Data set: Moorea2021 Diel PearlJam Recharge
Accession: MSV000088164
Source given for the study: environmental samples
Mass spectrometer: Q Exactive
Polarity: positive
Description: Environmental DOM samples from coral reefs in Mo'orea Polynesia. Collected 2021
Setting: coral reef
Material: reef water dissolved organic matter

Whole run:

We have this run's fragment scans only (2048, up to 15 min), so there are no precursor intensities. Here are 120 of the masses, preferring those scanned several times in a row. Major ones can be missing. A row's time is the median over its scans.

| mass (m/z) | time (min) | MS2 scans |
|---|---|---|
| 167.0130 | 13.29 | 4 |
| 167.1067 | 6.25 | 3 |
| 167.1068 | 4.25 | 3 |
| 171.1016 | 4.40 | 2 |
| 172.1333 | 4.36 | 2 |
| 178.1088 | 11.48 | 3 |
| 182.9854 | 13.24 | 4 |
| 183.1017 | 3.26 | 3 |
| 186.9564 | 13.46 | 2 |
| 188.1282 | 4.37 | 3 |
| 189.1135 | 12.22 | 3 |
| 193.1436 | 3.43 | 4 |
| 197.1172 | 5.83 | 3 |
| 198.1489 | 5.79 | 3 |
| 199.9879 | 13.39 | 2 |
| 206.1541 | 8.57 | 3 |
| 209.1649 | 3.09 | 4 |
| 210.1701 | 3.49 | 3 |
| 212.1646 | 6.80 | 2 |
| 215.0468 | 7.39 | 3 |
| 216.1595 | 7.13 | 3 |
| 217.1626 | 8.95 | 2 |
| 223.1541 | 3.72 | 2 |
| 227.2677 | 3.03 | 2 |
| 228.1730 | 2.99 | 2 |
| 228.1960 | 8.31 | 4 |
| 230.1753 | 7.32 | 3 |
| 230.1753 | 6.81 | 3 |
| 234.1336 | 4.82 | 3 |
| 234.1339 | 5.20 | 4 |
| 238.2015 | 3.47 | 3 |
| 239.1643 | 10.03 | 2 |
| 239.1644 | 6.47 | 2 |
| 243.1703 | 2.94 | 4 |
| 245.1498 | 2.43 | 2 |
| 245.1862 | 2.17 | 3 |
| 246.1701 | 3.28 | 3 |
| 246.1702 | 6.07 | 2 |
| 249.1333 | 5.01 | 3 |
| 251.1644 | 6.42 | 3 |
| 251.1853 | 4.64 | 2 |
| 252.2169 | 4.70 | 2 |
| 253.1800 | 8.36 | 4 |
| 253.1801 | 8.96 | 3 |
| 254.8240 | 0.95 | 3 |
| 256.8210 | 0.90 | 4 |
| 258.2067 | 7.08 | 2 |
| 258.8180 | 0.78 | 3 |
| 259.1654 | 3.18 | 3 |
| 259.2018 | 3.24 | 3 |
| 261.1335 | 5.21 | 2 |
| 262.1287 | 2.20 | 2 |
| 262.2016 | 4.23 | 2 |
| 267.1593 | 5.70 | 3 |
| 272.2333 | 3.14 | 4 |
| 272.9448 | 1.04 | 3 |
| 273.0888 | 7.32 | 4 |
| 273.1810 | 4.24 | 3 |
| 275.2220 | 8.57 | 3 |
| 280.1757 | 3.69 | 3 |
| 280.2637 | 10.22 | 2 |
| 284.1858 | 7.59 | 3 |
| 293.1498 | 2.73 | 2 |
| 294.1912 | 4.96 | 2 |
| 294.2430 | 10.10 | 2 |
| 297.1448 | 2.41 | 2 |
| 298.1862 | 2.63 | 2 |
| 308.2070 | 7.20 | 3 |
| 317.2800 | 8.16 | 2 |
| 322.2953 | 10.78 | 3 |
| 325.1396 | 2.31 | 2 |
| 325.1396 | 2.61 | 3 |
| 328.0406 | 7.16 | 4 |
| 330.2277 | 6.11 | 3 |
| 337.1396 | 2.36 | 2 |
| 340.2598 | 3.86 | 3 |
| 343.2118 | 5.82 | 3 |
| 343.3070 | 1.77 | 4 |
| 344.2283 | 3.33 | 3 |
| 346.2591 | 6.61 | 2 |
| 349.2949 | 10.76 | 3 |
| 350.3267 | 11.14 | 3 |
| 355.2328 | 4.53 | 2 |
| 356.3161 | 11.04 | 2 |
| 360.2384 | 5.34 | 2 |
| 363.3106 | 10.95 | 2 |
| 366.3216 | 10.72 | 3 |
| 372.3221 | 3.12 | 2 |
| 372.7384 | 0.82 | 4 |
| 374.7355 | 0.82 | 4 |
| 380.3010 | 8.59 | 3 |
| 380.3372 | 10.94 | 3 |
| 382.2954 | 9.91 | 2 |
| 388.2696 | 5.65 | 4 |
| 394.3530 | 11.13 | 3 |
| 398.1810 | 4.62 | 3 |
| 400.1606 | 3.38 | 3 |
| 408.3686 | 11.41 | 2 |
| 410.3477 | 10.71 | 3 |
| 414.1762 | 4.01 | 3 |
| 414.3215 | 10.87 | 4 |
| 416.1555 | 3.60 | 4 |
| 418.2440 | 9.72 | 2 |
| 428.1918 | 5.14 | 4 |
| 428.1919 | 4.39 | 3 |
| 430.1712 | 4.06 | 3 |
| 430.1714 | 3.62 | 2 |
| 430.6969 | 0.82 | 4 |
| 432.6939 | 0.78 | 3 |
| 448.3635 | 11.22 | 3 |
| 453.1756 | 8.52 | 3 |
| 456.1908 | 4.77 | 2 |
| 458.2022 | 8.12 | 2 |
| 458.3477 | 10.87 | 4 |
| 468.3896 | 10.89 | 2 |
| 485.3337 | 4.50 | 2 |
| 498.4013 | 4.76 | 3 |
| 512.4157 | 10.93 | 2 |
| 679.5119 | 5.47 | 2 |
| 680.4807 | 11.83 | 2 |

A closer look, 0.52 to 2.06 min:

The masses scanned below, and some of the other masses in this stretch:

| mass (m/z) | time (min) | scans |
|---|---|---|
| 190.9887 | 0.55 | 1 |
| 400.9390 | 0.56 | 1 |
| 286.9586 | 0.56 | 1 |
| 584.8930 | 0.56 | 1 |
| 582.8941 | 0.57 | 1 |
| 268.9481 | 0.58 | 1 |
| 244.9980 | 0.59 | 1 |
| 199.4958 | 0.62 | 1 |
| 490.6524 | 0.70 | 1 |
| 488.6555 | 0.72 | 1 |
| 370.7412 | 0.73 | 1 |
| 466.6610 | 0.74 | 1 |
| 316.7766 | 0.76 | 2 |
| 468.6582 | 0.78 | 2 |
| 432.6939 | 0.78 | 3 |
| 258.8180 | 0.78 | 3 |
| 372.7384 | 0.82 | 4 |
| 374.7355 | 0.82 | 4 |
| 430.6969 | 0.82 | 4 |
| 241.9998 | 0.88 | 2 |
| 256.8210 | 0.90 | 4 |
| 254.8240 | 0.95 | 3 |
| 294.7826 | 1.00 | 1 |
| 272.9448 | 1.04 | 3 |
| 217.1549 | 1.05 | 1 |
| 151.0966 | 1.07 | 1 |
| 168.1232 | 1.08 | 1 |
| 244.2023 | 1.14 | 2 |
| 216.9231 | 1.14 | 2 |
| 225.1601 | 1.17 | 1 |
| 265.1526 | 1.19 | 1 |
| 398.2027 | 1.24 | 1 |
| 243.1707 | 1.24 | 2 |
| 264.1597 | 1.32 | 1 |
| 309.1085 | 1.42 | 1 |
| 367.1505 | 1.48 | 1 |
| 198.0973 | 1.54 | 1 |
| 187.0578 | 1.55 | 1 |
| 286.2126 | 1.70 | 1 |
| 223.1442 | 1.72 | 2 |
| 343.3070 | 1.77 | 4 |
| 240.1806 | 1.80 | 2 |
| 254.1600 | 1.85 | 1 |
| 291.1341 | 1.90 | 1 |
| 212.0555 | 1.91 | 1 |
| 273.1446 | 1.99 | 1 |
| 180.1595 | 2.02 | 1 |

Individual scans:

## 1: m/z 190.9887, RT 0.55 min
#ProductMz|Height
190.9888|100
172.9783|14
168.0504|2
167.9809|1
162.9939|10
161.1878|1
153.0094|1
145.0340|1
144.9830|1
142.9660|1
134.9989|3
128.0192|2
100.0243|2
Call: Tentative composition C6H4N2NaO2S+. This scan alone may not settle the call.
Peak assignments: 134.9989 C4H4N2NaS+ (C2O2 lost) | 162.9939 C5H4N2NaOS+ (CO lost) | 190.9888 C6H4N2NaO2S+ precursor

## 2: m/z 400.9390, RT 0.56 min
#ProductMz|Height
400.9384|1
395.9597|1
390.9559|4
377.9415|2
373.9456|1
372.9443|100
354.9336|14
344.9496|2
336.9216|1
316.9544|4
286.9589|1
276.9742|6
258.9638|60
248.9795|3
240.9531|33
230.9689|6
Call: Reads as inorganic or metal-containing ion.

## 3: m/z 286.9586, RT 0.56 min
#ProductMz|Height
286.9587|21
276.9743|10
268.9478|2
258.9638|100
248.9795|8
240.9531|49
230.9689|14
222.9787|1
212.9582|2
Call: Reads as inorganic or metal-containing ion.

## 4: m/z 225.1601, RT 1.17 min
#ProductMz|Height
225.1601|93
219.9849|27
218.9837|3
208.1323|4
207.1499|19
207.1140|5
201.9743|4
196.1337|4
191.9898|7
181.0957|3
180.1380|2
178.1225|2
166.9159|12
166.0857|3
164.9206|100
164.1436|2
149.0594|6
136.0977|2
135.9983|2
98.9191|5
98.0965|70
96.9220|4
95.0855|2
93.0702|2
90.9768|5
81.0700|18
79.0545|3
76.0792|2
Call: Tentative composition C12H21N2O2+.

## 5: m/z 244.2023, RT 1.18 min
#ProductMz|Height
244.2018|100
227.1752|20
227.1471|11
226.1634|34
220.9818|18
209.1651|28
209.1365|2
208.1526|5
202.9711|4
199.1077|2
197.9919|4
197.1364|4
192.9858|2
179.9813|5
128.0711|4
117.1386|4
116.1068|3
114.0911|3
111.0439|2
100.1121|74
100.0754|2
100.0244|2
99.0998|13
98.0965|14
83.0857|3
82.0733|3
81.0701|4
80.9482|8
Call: C12H26N3O2+; most likely C12H25N3O2 as [M+H]+. No structure assigned.
Peak assignments: 81.0701 C6H9+ | 98.0965 C6H12N+ | 100.1121 C6H14N+ | 117.1386 C6H17N2+ | 128.0711 C6H10NO2+ | 209.1651 C12H21N2O+ (H2O + NH3 lost) | 227.1752 C12H23N2O2+ (NH3 lost) | 244.2018 C12H26N3O2+ precursor
Ranked candidates for C12H25N3O2 [M+H]+: N'-(6-aminohexyl)hexanediamide, NCCCCCCNC(=O)CCCCC(N)=O, p=0.27 | none of these, p=0.73

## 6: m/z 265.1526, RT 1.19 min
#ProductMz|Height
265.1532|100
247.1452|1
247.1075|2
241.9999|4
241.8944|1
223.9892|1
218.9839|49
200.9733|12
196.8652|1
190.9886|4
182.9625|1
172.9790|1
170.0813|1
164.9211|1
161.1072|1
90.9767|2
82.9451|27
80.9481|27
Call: Composition C12H22N2NaO3+; not identified further. Another ion of the same compound would help confirm this.

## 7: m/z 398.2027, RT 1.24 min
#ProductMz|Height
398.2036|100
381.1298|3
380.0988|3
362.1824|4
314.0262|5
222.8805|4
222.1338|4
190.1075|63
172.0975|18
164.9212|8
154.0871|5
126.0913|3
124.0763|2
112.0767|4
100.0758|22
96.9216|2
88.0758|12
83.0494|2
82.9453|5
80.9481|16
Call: Tentative composition C16H32NO10+.
Peak assignments: 88.0758 C4H10NO+ | 100.0758 C5H10NO+ | 112.0767 C6H10NO+ | 126.0913 C7H12NO+ | 154.0871 C8H12NO2+ | 172.0975 C8H14NO3+ | 190.1075 C8H16NO4+ | 222.1338 C9H20NO5+ | 362.1824 C16H28NO8+ (2 H2O lost) | 398.2036 C16H32NO10+ precursor

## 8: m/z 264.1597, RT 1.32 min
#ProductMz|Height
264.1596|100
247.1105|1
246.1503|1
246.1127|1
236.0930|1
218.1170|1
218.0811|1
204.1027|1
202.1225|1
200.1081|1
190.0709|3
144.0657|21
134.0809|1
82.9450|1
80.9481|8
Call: Tentative composition C15H22NO3+.
Peak assignments: 134.0809 C5H12NO3+ | 144.0657 C6H10NO3+ | 264.1596 C15H22NO3+ precursor

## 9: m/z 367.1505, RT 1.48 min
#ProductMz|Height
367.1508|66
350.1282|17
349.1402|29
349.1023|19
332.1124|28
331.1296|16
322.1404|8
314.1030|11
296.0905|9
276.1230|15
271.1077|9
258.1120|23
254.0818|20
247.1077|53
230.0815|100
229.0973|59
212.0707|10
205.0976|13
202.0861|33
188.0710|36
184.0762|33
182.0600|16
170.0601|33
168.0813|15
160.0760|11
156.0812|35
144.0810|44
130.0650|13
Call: Neutral losses: H2O to 349.1402, H2O + NH3 to 332.1124, 2 H2O to 331.1296, C6H10O5 to 205.0976. Formula candidates: C17H23N2O7+, score 0.93. Top candidate: [M+H]+ of C17H22N2O7. Under C17H23N2O7+: fragments: 349.1402 C17H21N2O6+, 332.1124 C17H18NO6+, 331.1296 C17H19N2O5+, 314.1030 C17H16NO5+, 276.1230 C15H18NO4+, 271.1077 C15H15N2O3+, 258.1120 C15H16NO3+, 254.0818 C15H12NO3+, 247.1077 C13H15N2O3+, 230.0815 C13H12NO3+, 229.0973 C13H13N2O2+, 205.0976 C11H13N2O2+, 202.0861 C12H12NO2+, 188.0710 C11H10NO2+, 184.0762 C12H10NO+, 182.0600 C12H8NO+, 170.0601 C11H8NO+, 168.0813 C12H10N+, 160.0760 C10H10NO+, 156.0812 C11H10N+, 144.0810 C10H10N+, 130.0650 C9H8N+.

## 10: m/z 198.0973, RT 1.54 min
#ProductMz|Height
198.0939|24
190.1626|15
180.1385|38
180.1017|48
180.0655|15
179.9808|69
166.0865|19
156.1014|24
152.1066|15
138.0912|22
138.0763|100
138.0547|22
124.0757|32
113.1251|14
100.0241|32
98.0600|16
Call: Neutral losses: C2H4O2 to 138.0763.

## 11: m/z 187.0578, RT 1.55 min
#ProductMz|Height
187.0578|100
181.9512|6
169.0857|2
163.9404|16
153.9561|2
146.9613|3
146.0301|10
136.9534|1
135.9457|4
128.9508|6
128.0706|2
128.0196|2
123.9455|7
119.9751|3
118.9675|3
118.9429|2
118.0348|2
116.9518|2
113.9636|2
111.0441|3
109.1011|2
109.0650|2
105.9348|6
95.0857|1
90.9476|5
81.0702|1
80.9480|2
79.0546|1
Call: Tentative composition C6H12NaO5+. The call may need more than this one scan.

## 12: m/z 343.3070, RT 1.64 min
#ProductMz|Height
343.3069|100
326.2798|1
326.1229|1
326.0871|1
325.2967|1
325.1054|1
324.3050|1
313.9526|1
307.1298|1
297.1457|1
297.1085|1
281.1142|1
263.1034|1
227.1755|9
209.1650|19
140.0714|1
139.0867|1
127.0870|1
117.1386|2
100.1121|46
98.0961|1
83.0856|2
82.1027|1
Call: Tentatively N,N'-bis(6-aminohexyl)hexanediamide, NCCCCCCNC(=O)CCCCC(=O)NCCCCCCN (C18H38N4O2, [M+H]+).
Peak assignments: 83.0856 C6H11+ | 100.1121 C6H14N+ | 227.1755 C12H23N2O2+ | 343.3069 C18H39N4O2+ precursor
Ranked candidates for C18H38N4O2 [M+H]+: N,N'-bis(6-aminohexyl)hexanediamide, NCCCCCCNC(=O)CCCCC(=O)NCCCCCCN, p=0.58 | none of these, p=0.42

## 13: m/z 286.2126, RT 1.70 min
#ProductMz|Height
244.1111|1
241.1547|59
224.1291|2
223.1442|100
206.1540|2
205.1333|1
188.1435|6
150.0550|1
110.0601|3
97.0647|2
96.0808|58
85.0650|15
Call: Tentative composition C14H28N3O3+. Another ion of the same compound would help confirm this.
Peak assignments: 85.0650 C5H9O+ | 96.0808 C6H10N+ | 188.1435 C13H18N+ | 223.1442 C12H19N2O2+ | 241.1547 C12H21N2O3+ (C2H7N lost)

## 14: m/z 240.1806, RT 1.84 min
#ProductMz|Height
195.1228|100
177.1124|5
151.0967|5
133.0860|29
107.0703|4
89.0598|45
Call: [M+NH4]+ of C10H22O5, probably 3,6,9,12-Tetraoxatetradecan-1-ol, CCOCCOCCOCCOCCO.
Peak assignments: 89.0598 C4H9O2+ | 107.0703 C4H11O3+ (piece *OCCOCCO) | 151.0967 C6H15O4+ (piece *OCCOCCOCCO) | 177.1124 C8H17O4+ | 195.1228 C8H19O5+ (C2H7N lost)
Ranked candidates for C10H22O5 [M+NH4]+: 3,6,9,12-Tetraoxatetradecan-1-ol, CCOCCOCCOCCOCCO, p=0.73 | none of these, p=0.27

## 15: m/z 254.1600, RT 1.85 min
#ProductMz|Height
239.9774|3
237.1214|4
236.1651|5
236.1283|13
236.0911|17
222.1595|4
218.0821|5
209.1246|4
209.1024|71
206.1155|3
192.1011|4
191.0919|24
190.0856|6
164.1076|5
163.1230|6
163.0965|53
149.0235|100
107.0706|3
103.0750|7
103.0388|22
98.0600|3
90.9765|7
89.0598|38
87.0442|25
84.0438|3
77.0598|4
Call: Tentative composition C10H24NO6+.
Peak assignments: 77.0598 C3H9O2+ | 87.0442 C4H7O2+ | 89.0598 C4H9O2+ | 103.0388 C4H7O3+ | 103.0750 C5H11O2+ | 163.0965 C7H15O4+ (C3H9NO2 lost) | 164.1076 C10H14NO+ | 191.0919 C8H15O5+ | 209.1024 C8H17O6+ (C2H7N lost)

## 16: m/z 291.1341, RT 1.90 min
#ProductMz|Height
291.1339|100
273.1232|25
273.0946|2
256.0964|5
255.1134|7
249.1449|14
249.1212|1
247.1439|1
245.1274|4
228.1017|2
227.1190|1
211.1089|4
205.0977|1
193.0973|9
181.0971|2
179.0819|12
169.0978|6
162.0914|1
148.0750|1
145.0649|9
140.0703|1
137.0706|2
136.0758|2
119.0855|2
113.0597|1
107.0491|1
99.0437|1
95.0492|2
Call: C15H19N2O4+; most likely C15H18N2O4 as [M+H]+. No structure assigned.
Peak assignments: 95.0492 C6H7O+ | 99.0437 C5H7O2+ | 113.0597 C6H9O2+ | 119.0855 C9H11+ | 136.0758 C8H10NO+ | 137.0706 C7H9N2O+ | 145.0649 C10H9O+ | 148.0750 C9H10NO+ | 162.0914 C10H12NO+ | 169.0978 C8H13N2O2+ | 179.0819 C9H11N2O2+ | 181.0971 C9H13N2O2+ | 193.0973 C10H13N2O2+ (C5H6O2 lost) | 211.1089 C10H15N2O3+ (C5H4O lost) | 227.1190 C14H15N2O+ (CH2O2 + H2O lost) | 228.1017 C14H14NO2+ (CH5NO2 lost) | 247.1439 C14H19N2O2+ (CO2 lost) | 255.1134 C15H15N2O2+ (2 H2O lost) | 256.0964 C15H14NO3+ (H2O + NH3 lost) | 273.1232 C15H17N2O3+ (H2O lost) | 291.1339 C15H19N2O4+ precursor

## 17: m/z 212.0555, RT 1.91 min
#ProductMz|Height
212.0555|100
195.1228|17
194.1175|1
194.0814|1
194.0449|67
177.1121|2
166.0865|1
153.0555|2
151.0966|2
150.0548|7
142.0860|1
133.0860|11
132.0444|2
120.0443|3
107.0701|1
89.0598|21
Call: C9H10NO5+; most likely C9H9NO5 as [M+H]+. No structure assigned.
Peak assignments: 120.0443 C7H6NO+ (C2H4O4 lost) | 150.0548 C8H8NO2+ (CH2O3 lost) | 194.0449 C9H8NO4+ (H2O lost) | 212.0555 C9H10NO5+ precursor

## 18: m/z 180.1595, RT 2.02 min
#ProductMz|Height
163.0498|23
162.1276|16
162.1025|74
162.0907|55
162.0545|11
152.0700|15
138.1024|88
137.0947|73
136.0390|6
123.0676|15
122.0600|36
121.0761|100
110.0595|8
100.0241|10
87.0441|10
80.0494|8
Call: No annotation.

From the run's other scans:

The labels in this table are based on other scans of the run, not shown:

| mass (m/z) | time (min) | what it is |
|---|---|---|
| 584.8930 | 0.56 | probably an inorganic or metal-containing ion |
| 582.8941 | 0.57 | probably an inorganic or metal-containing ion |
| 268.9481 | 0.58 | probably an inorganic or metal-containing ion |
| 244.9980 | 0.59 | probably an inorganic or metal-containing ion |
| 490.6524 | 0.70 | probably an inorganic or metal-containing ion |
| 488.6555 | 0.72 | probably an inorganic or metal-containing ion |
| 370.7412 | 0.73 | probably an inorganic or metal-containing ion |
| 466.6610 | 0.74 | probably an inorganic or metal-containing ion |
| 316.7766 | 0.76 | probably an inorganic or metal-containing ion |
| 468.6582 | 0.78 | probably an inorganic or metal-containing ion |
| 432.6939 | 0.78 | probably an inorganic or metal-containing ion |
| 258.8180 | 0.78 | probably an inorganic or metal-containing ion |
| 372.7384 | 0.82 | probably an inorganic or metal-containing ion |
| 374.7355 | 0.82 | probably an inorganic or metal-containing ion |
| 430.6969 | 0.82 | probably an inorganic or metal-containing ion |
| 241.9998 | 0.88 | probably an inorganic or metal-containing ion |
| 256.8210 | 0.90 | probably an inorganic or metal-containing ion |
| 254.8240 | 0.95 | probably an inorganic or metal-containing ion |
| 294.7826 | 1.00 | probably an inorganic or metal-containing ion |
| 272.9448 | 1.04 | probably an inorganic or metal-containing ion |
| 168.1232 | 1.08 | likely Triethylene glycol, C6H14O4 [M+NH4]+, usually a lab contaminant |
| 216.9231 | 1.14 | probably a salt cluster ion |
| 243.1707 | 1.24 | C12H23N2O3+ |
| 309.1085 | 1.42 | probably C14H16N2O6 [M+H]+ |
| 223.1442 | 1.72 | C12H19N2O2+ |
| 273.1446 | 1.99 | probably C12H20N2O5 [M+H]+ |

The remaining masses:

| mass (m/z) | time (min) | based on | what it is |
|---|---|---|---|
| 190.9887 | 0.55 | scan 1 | tentatively C6H4N2NaO2S+ |
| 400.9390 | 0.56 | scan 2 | probably an inorganic or metal-containing ion |
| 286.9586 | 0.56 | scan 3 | probably an inorganic or metal-containing ion |
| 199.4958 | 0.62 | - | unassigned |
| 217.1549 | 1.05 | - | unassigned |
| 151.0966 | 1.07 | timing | probably [M+H]+ of the molecule that gives 168.1232 (likely Triethylene glycol), usually a lab contaminant |
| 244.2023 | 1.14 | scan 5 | probably C12H25N3O2 [M+H]+ |
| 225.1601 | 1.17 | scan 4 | tentatively C12H21N2O2+ |
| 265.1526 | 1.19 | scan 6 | probably C12H22N2NaO3+ |
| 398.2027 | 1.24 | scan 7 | tentatively C16H32NO10+ |
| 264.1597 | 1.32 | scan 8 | tentatively C15H22NO3+ |
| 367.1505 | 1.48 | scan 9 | unassigned |
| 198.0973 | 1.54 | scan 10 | unassigned |
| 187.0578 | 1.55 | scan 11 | tentatively C6H12NaO5+ |
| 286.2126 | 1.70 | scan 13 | tentatively C14H28N3O3+ |
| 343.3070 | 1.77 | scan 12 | tentatively N,N'-bis(6-aminohexyl)hexanediamide, C18H38N4O2 [M+H]+, usually a lab contaminant |
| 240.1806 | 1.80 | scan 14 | likely 3,6,9,12-Tetraoxatetradecan-1-ol, C10H22O5 [M+NH4]+, usually a lab contaminant |
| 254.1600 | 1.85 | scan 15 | tentatively C10H24NO6+ |
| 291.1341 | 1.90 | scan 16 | probably C15H18N2O4 [M+H]+ |
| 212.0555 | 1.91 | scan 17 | probably C9H9NO5 [M+H]+ |
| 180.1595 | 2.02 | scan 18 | unassigned |

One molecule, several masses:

- At 1.08 min, 2 masses probably come from one molecule, likely Triethylene glycol (C6H14O4), usually a lab contaminant: 168.1232 [M+NH4]+ and 151.0966 [M+H]+.